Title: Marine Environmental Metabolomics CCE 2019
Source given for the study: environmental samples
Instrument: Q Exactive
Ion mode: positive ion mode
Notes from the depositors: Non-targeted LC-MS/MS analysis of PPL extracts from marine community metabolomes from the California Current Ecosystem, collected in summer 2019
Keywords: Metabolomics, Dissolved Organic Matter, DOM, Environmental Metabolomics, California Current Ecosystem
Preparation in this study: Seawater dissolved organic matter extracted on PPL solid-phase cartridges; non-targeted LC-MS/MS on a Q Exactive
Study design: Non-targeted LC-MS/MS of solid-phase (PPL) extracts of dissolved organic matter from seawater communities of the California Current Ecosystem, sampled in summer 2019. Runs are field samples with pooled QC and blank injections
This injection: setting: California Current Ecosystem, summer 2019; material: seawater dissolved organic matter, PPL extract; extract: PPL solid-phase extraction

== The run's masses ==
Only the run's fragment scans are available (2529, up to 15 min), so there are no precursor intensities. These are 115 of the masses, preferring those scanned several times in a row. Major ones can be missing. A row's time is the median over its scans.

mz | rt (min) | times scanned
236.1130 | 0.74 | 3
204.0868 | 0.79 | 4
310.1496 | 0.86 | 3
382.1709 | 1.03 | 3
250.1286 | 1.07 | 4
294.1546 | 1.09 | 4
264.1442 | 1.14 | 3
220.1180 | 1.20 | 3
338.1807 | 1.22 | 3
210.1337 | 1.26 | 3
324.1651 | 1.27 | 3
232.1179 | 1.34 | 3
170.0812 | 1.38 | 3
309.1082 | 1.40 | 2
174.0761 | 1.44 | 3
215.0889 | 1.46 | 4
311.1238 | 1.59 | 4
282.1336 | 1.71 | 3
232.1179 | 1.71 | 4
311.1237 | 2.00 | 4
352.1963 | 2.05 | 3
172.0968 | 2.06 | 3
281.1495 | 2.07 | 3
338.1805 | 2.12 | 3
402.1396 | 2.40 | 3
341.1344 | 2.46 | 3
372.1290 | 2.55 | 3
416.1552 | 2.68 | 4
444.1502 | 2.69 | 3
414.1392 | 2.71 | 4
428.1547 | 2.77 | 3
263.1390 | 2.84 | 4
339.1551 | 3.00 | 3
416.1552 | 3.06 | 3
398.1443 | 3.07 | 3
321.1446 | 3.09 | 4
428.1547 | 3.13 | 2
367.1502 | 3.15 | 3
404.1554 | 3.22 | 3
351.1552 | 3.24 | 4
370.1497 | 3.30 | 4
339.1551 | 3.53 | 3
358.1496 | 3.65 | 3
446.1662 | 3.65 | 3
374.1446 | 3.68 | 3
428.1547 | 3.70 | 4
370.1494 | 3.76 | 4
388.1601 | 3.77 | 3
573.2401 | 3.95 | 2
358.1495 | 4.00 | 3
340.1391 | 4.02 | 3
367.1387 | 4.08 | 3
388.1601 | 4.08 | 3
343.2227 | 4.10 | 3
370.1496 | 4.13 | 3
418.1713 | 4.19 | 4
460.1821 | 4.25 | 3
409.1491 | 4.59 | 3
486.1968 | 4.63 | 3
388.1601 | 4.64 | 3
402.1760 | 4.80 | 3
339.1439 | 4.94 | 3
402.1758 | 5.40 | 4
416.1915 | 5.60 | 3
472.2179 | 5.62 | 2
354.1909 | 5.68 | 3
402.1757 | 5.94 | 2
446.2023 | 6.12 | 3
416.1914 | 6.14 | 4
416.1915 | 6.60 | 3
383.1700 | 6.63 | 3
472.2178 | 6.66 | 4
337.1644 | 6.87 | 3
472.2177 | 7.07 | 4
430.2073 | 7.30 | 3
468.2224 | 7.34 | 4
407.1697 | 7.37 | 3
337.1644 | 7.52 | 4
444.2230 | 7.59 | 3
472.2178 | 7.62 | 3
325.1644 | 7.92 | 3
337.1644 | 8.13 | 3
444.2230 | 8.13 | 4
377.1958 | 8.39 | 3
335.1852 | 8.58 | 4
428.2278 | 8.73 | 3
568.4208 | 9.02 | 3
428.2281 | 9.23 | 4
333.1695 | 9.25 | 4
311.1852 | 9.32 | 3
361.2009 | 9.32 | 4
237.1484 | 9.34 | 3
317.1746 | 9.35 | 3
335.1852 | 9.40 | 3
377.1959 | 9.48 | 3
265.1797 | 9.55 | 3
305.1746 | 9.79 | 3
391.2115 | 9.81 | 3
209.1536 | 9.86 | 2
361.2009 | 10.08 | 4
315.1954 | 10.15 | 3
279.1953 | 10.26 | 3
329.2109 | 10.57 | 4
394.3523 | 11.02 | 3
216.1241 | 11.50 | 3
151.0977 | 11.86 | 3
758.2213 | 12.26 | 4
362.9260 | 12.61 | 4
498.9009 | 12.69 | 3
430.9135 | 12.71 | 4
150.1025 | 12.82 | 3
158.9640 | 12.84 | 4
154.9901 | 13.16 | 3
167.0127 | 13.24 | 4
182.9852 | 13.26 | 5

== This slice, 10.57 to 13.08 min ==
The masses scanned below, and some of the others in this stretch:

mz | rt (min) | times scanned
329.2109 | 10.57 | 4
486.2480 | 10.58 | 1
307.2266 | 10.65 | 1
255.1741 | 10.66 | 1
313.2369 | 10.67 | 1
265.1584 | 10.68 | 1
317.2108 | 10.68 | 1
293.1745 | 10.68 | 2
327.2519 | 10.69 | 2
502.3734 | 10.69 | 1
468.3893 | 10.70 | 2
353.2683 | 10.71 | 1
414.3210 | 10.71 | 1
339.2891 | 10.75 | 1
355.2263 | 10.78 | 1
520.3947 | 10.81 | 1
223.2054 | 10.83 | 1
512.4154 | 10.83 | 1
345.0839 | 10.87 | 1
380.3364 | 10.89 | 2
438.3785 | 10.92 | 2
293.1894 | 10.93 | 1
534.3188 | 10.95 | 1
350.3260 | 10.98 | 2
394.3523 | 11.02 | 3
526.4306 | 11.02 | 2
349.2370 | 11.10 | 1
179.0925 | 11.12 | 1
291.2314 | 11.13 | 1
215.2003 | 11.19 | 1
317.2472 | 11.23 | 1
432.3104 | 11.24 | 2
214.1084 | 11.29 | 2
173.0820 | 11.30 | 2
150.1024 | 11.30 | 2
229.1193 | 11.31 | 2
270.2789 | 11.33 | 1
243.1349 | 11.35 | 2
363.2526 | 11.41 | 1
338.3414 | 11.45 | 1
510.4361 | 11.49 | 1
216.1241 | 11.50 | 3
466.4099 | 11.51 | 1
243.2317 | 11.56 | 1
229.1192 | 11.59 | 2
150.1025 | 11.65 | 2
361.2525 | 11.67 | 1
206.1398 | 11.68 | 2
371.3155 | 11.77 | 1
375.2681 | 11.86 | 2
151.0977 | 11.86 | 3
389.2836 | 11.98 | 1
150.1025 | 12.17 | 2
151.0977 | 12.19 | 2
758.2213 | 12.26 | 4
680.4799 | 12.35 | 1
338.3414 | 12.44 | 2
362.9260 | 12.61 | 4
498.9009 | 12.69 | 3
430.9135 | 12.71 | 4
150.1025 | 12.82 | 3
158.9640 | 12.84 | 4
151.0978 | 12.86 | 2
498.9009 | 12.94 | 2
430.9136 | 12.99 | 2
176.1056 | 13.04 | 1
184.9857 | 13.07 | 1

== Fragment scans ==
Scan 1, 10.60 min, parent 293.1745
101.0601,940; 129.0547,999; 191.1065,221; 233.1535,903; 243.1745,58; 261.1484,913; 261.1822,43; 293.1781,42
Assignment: Likely formula C17H24O4 ([M+H]+, ion C17H25O4+).
Ranked candidates for C17H24O4 [M+H]+: COC(=O)CCCC(=O)c1cc(C(C)C)c(OC)cc1C 0.11 | methyl 5-(4-ethoxy-2,3,6-trimethylphenyl)-5-oxopentanoate, CCOc1cc(C)c(C(=O)CCCC(=O)OC)c(C)c1C 0.06 | something else 0.83
Assigned peaks: m/z 101.0601 C5H9O2+ | m/z 129.0547 C6H9O3+ | m/z 191.1065 C12H15O2+ | m/z 233.1535 C15H21O2+ (loss of C2H4O2) | m/z 261.1484 C16H21O3+ (loss of CH4O) | m/z 293.1781 C17H25O4+ precursor

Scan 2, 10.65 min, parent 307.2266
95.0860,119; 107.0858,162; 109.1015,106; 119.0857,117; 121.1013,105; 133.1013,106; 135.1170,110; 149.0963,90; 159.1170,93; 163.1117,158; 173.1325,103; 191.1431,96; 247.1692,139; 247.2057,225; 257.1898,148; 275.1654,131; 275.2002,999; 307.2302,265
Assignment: Likely formula C19H30O3 ([M+H]+, ion C19H31O3+).
Assigned peaks: m/z 95.0860 C7H11+ | m/z 107.0858 C8H11+ | m/z 109.1015 C8H13+ | m/z 119.0857 C9H11+ | m/z 121.1013 C9H13+ | m/z 133.1013 C10H13+ | m/z 135.1170 C10H15+ | m/z 149.0963 C10H13O+ | m/z 159.1170 C12H15+ | m/z 163.1117 C11H15O+ | m/z 173.1325 C13H17+ | m/z 191.1431 C13H19O+ | m/z 247.1692 C16H23O2+ (loss of C3H8O) | m/z 247.2057 C17H27O+ (loss of C2H4O2) | m/z 307.2302 C19H31O3+ precursor

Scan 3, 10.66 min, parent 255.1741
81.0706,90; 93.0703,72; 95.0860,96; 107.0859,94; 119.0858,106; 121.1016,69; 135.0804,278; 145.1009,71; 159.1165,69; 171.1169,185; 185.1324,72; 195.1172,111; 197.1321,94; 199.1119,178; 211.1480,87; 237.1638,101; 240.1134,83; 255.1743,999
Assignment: Composition C18H23O+; not identified further.
Assigned peaks: m/z 81.0706 C6H9+ | m/z 93.0703 C7H9+ | m/z 95.0860 C7H11+ | m/z 107.0859 C8H11+ | m/z 119.0858 C9H11+ | m/z 121.1016 C9H13+ | m/z 135.0804 C9H11O+ | m/z 159.1165 C12H15+ (loss of C6H8O) | m/z 171.1169 C13H15+ (loss of C5H8O) | m/z 185.1324 C14H17+ (loss of C4H6O) | m/z 195.1172 C15H15+ (loss of C3H8O) | m/z 197.1321 C15H17+ (loss of C3H6O) | m/z 199.1119 C14H15O+ (loss of C4H8) | m/z 211.1480 C16H19+ (loss of C2H4O) | m/z 237.1638 C18H21+ (loss of H2O) | m/z 255.1743 C18H23O+ precursor

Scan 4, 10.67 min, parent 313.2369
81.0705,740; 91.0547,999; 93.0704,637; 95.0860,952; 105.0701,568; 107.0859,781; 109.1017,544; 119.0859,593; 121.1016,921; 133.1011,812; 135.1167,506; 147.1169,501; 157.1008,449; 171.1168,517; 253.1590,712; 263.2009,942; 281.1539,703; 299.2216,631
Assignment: Likely formula C18H32O4 ([M+H]+, ion C18H33O4+).
Assigned peaks: m/z 81.0705 C6H9+ | m/z 91.0547 C7H7+ | m/z 93.0704 C7H9+ | m/z 95.0860 C7H11+ | m/z 105.0701 C8H9+ | m/z 107.0859 C8H11+ | m/z 109.1017 C8H13+ | m/z 119.0859 C9H11+ | m/z 121.1016 C9H13+ | m/z 133.1011 C10H13+ | m/z 135.1167 C10H15+ | m/z 147.1169 C11H15+ | m/z 171.1168 C13H15+ | m/z 263.2009 C17H27O2+ | m/z 299.2216 C17H31O4+ (loss of CH2)

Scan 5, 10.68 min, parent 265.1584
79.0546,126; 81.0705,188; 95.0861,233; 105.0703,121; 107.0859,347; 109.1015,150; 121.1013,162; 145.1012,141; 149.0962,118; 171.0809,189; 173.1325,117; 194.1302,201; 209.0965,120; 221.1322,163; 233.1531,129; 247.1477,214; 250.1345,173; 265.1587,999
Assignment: Composition C19H21O+; not identified further.
Assigned peaks: m/z 79.0546 C6H7+ | m/z 81.0705 C6H9+ | m/z 95.0861 C7H11+ | m/z 105.0703 C8H9+ | m/z 107.0859 C8H11+ | m/z 109.1015 C8H13+ | m/z 121.1013 C9H13+ | m/z 149.0962 C10H13O+ | m/z 171.0809 C12H11O+ (loss of C7H10) | m/z 173.1325 C13H17+ (loss of C6H4O) | m/z 209.0965 C15H13O+ (loss of C4H8) | m/z 221.1322 C17H17+ (loss of C2H4O) | m/z 265.1587 C19H21O+ precursor

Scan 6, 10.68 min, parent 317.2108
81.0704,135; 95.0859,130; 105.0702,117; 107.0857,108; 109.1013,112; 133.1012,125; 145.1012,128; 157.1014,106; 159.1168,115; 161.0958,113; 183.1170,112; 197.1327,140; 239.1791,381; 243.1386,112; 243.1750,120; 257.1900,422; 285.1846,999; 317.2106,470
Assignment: Composition C20H29O3+; not identified further.
Assigned peaks: m/z 81.0704 C6H9+ | m/z 95.0859 C7H11+ | m/z 105.0702 C8H9+ | m/z 107.0857 C8H11+ | m/z 109.1013 C8H13+ | m/z 133.1012 C10H13+ | m/z 159.1168 C12H15+ | m/z 161.0958 C11H13O+ | m/z 183.1170 C14H15+ | m/z 197.1327 C15H17+ | m/z 243.1386 C16H19O2+ (loss of C4H10O) | m/z 243.1750 C17H23O+ (loss of C3H6O2) | m/z 257.1900 C18H25O+ (loss of C2H4O2) | m/z 317.2106 C20H29O3+ precursor

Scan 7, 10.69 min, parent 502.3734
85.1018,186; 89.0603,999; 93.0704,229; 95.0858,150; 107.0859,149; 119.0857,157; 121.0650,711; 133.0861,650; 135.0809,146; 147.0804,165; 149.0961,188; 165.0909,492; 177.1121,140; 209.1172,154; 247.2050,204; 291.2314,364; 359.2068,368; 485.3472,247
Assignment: Composition C27H52NO7+; not identified further. Class: Benzene and substituted derivatives.
Assigned peaks: m/z 85.1018 C6H13+ | m/z 93.0704 C7H9+ | m/z 95.0858 C7H11+ | m/z 107.0859 C8H11+ | m/z 119.0857 C9H11+ | m/z 121.0650 C8H9O+ | m/z 135.0809 C9H11O+ | m/z 147.0804 C10H11O+ | m/z 149.0961 C10H13O+ | m/z 165.0909 C10H13O2+ | m/z 209.1172 C12H17O3+ | m/z 359.2068 C18H31O7+ | m/z 485.3472 C27H49O7+ (loss of NH3)

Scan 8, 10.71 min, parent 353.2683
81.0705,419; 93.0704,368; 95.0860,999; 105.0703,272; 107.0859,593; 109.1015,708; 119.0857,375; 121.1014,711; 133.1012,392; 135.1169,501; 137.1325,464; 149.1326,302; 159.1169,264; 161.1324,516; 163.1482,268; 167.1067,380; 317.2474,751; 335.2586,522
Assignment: Likely formula C21H36O4 ([M+H]+, ion C21H37O4+).
Assigned peaks: m/z 81.0705 C6H9+ | m/z 93.0704 C7H9+ | m/z 95.0860 C7H11+ | m/z 105.0703 C8H9+ | m/z 107.0859 C8H11+ | m/z 109.1015 C8H13+ | m/z 119.0857 C9H11+ | m/z 121.1014 C9H13+ | m/z 133.1012 C10H13+ | m/z 135.1169 C10H15+ | m/z 137.1325 C10H17+ | m/z 149.1326 C11H17+ | m/z 159.1169 C12H15+ | m/z 161.1324 C12H17+ | m/z 163.1482 C12H19+ | m/z 167.1067 C10H15O2+ | m/z 317.2474 C21H33O2+ (loss of 2 H2O) | m/z 335.2586 C21H35O3+ (loss of H2O)

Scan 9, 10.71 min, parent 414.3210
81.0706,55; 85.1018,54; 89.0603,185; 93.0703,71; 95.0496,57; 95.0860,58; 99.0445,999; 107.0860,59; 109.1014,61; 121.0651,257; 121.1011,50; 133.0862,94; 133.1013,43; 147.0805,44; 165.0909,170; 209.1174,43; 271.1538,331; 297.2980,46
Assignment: Composition C23H44NO5+; not identified further.
Assigned peaks: m/z 81.0706 C6H9+ | m/z 85.1018 C6H13+ | m/z 93.0703 C7H9+ | m/z 95.0496 C6H7O+ | m/z 95.0860 C7H11+ | m/z 99.0445 C5H7O2+ | m/z 107.0860 C8H11+ | m/z 109.1014 C8H13+ | m/z 121.0651 C8H9O+ | m/z 121.1011 C9H13+ | m/z 133.1013 C10H13+ | m/z 147.0805 C10H11O+ | m/z 165.0909 C10H13O2+ | m/z 209.1174 C12H17O3+ | m/z 271.1538 C14H23O5+

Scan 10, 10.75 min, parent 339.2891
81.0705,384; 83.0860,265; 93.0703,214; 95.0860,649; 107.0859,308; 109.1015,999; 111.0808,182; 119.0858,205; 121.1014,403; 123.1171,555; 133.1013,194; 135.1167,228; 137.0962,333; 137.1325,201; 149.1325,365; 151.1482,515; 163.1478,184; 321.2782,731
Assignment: Composition C21H39O3+; not identified further.
Assigned peaks: m/z 81.0705 C6H9+ | m/z 83.0860 C6H11+ | m/z 93.0703 C7H9+ | m/z 95.0860 C7H11+ | m/z 107.0859 C8H11+ | m/z 109.1015 C8H13+ | m/z 111.0808 C7H11O+ | m/z 119.0858 C9H11+ | m/z 121.1014 C9H13+ | m/z 123.1171 C9H15+ | m/z 133.1013 C10H13+ | m/z 135.1167 C10H15+ | m/z 137.0962 C9H13O+ | m/z 137.1325 C10H17+ | m/z 149.1325 C11H17+ | m/z 151.1482 C11H19+ | m/z 163.1478 C12H19+

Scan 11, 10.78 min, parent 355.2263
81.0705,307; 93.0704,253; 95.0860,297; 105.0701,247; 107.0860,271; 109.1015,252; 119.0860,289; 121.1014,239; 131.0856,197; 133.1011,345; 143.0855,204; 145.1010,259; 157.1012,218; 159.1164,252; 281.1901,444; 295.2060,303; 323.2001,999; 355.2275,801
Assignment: Composition C23H31O3+; not identified further.
Assigned peaks: m/z 81.0705 C6H9+ | m/z 93.0704 C7H9+ | m/z 95.0860 C7H11+ | m/z 105.0701 C8H9+ | m/z 107.0860 C8H11+ | m/z 109.1015 C8H13+ | m/z 119.0860 C9H11+ | m/z 121.1014 C9H13+ | m/z 131.0856 C10H11+ | m/z 133.1011 C10H13+ | m/z 143.0855 C11H11+ | m/z 159.1164 C12H15+ | m/z 281.1901 C20H25O+ (loss of C3H6O2) | m/z 295.2060 C21H27O+ (loss of C2H4O2) | m/z 355.2275 C23H31O3+ precursor

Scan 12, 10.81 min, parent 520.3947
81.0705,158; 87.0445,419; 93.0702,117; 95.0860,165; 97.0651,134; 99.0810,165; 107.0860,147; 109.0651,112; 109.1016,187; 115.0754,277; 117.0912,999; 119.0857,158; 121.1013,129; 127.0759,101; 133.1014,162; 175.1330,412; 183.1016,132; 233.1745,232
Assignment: Candidate ion formulas, none certain: C26H54N3O7+ 0.36. Fragments with one fitting formula: 133.1014 C10H13+, 127.0759 C7H11O2+, 121.1013 C9H13+, 119.0857 C9H11+, 117.0912 C6H13O2+, 115.0754 C6H11O2+, 109.1016 C8H13+, 109.0651 C7H9O+, 107.0860 C8H11+, 99.0810 C6H11O+, 97.0651 C6H9O+, 95.0860 C7H11+, 93.0702 C7H9+, 87.0445 C4H7O2+, 81.0705 C6H9+.

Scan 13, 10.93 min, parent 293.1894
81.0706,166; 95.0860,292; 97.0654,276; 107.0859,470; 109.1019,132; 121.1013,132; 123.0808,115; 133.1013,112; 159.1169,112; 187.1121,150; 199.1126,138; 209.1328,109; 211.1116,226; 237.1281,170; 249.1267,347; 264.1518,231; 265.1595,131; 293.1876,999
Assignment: Precursor loses C2H4 to 265.1595, C4H8 to 237.1281. Fragments with one fitting formula: 159.1169 C12H15+, 133.1013 C10H13+, 123.0808 C8H11O+, 121.1013 C9H13+, 109.1019 C8H13+, 107.0859 C8H11+, 97.0654 C6H9O+, 95.0860 C7H11+, 81.0706 C6H9+.

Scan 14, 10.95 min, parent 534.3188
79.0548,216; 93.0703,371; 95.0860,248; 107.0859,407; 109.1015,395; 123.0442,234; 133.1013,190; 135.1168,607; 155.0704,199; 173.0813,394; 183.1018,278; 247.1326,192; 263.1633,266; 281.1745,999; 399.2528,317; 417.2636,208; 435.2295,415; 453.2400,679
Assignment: Fragments with one fitting formula: 155.0704 C8H11O3+, 135.1168 C10H15+, 133.1013 C10H13+, 123.0442 C7H7O2+, 109.1015 C8H13+, 107.0859 C8H11+, 95.0860 C7H11+, 93.0703 C7H9+, 79.0548 C6H7+.

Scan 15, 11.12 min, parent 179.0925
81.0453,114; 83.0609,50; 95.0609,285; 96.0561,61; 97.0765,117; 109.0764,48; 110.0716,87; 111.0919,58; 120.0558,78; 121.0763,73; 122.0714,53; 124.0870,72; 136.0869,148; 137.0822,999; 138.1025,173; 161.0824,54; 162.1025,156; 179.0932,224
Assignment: Likely formula C8H10N4O ([M+H]+, ion C8H11N4O+).
Assigned peaks: m/z 81.0453 C4H5N2+ (loss of C4H6N2O) | m/z 83.0609 C4H7N2+ (loss of C4H4N2O) | m/z 95.0609 C5H7N2+ (loss of C3H4N2O) | m/z 96.0561 C4H6N3+ (loss of C4H5NO) | m/z 97.0765 C5H9N2+ (loss of C3H2N2O) | m/z 109.0764 C6H9N2+ (loss of C2H2N2O) | m/z 110.0716 C5H8N3+ (loss of C3H3NO) | m/z 111.0919 C6H11N2+ (loss of C2N2O) | m/z 120.0558 C6H6N3+ (loss of C2H5NO) | m/z 121.0763 C7H9N2+ (loss of CH2N2O) | m/z 122.0714 C6H8N3+ (loss of C2H3NO) | m/z 124.0870 C6H10N3+ (loss of C2HNO) | m/z 136.0869 C7H10N3+ (loss of HNCO) | m/z 137.0822 C6H9N4+ (loss of C2H2O) | m/z 161.0824 C8H9N4+ (loss of H2O) | m/z 179.0932 C8H11N4O+ precursor

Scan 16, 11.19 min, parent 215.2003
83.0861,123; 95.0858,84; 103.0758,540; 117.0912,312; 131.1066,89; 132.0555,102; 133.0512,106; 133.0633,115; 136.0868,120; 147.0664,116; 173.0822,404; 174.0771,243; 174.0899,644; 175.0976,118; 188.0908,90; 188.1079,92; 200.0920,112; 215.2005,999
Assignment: Ion formula probably C13H27O2+.

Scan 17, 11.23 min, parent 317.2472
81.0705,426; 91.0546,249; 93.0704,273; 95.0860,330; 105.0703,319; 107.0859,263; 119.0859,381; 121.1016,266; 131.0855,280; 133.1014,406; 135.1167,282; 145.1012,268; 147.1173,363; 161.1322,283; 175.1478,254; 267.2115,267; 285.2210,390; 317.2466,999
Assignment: Precursor loses CH4O to 285.2210. Fragments with one fitting formula: 147.1173 C11H15+, 135.1167 C10H15+, 133.1014 C10H13+, 131.0855 C10H11+, 121.1016 C9H13+, 119.0859 C9H11+, 107.0859 C8H11+, 105.0703 C8H9+, 95.0860 C7H11+, 93.0704 C7H9+, 91.0546 C7H7+, 81.0705 C6H9+.

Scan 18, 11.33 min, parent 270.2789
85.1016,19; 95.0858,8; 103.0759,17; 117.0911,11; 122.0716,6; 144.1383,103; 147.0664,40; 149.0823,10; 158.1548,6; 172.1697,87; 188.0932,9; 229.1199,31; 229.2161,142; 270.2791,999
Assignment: Composition C17H36NO+; not identified further. A better scan would help confirm this.

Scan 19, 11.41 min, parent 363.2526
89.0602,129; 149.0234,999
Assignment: Likely formula C22H34O4 ([M+H]+, ion C22H35O4+). Class: Benzene and substituted derivatives.
Ranked candidates for C22H34O4 [M+H]+: Diisoheptyl phthalate, CC(C)CCCCOC(=O)c1ccccc1C(=O)OCCCCC(C)C 0.08 | Diheptyl phthalate, CCCCCCCOC(=O)c1ccccc1C(=O)OCCCCCCC 0.05 | something else 0.87
Assigned peaks: m/z 149.0234 C8H5O3+

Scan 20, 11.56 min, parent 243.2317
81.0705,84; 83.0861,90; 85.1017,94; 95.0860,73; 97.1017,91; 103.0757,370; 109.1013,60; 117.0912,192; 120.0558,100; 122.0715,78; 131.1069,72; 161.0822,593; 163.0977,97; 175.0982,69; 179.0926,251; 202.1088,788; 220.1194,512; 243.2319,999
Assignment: Likely formula C15H30O2 ([M+H]+, ion C15H31O2+). Some main peaks are unassigned, so the spectrum may be mixed.

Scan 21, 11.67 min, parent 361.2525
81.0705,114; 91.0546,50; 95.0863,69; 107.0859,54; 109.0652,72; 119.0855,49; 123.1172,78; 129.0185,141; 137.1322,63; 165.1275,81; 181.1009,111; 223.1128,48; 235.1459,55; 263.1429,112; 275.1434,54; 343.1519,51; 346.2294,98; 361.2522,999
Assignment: Fragments with one fitting formula: 123.1172 C9H15+, 119.0855 C9H11+, 109.0652 C7H9O+, 107.0859 C8H11+, 95.0863 C7H11+, 91.0546 C7H7+, 81.0705 C6H9+.

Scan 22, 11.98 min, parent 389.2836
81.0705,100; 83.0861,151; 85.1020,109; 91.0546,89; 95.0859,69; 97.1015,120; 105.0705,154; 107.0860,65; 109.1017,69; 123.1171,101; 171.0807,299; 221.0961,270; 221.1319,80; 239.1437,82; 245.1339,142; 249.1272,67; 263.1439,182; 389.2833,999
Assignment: Candidate ion formulas, none certain: C28H37O+ 0.87. Under C28H37O+: peaks explained: 263.1439 C19H19O+, 249.1272 C18H17O+, 245.1339 C19H17+, 239.1437 C17H19O+, 221.0961 C16H13O+, 171.0807 C12H11O+, 123.1171 C9H15+, 109.1017 C8H13+, 107.0860 C8H11+, 105.0705 C8H9+, 97.1015 C7H13+, 95.0859 C7H11+, 91.0546 C7H7+, 85.1020 C6H13+, 83.0861 C6H11+, 81.0705 C6H9+.

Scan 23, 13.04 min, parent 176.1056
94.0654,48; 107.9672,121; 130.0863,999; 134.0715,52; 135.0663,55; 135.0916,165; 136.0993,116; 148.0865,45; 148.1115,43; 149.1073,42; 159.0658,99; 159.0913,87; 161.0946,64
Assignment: Fragments with one fitting formula: 135.0916 C8H11N2+, 134.0715 C7H8N3+.

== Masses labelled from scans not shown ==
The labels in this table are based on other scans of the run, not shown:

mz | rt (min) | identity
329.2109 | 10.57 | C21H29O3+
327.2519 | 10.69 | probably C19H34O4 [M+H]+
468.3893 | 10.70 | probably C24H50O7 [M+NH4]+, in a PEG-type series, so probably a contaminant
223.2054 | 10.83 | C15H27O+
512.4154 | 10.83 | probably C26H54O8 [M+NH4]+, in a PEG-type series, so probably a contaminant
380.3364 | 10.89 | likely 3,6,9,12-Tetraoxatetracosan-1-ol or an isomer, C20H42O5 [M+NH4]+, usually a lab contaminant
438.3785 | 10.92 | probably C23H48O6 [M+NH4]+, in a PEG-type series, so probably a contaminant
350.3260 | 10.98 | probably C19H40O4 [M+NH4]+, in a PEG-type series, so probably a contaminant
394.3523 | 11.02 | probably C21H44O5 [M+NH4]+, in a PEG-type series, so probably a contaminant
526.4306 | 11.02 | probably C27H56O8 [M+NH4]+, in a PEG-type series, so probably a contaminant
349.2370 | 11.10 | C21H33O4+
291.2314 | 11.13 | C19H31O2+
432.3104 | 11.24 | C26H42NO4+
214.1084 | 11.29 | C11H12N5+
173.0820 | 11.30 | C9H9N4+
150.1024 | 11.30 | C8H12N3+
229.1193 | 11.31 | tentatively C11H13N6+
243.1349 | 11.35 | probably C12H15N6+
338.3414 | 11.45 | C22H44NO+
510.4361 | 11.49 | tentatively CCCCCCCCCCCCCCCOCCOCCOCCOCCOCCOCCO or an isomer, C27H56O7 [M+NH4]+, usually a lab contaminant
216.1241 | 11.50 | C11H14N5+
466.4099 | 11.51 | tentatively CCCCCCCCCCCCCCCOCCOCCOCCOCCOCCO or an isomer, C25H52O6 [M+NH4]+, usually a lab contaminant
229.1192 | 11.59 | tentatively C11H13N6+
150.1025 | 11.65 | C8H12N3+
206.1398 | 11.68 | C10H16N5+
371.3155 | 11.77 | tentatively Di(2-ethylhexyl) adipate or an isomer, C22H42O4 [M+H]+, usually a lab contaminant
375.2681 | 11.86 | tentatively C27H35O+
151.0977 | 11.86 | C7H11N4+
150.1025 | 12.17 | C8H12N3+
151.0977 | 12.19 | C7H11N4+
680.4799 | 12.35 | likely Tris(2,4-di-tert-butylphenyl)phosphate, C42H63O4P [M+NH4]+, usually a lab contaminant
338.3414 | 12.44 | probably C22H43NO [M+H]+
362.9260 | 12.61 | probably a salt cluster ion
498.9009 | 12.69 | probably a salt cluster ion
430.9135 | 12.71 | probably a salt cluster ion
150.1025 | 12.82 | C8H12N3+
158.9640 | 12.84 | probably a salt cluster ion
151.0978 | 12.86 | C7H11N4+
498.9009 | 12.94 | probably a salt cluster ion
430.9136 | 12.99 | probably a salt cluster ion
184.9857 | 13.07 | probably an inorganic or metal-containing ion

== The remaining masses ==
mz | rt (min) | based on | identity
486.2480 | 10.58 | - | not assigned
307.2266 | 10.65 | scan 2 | probably C19H30O3 [M+H]+
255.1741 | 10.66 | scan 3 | C18H23O+
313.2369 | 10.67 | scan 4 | probably C18H32O4 [M+H]+
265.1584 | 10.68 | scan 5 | C19H21O+
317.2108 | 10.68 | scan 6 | C20H29O3+
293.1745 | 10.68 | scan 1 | probably C17H24O4 [M+H]+
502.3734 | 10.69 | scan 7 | C27H52NO7+, in a PEG-type series, so probably a contaminant
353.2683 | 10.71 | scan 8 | probably C21H36O4 [M+H]+
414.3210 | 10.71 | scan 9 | C23H44NO5+, in a PEG-type series, so probably a contaminant
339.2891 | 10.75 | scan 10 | C21H39O3+
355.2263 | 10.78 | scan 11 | C23H31O3+
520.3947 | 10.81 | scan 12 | not assigned
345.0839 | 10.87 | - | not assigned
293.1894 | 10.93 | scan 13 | not assigned
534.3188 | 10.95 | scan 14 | not assigned
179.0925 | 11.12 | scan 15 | probably C8H10N4O [M+H]+
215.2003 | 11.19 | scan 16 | tentatively C13H27O2+
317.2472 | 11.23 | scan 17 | not assigned
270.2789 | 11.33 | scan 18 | probably C17H36NO+
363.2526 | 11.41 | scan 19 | probably C22H34O4 [M+H]+
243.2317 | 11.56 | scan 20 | probably C15H30O2 [M+H]+ (the spectrum may be mixed)
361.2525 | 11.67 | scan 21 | not assigned
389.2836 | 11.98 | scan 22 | not assigned
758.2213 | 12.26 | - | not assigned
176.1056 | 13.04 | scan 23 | not assigned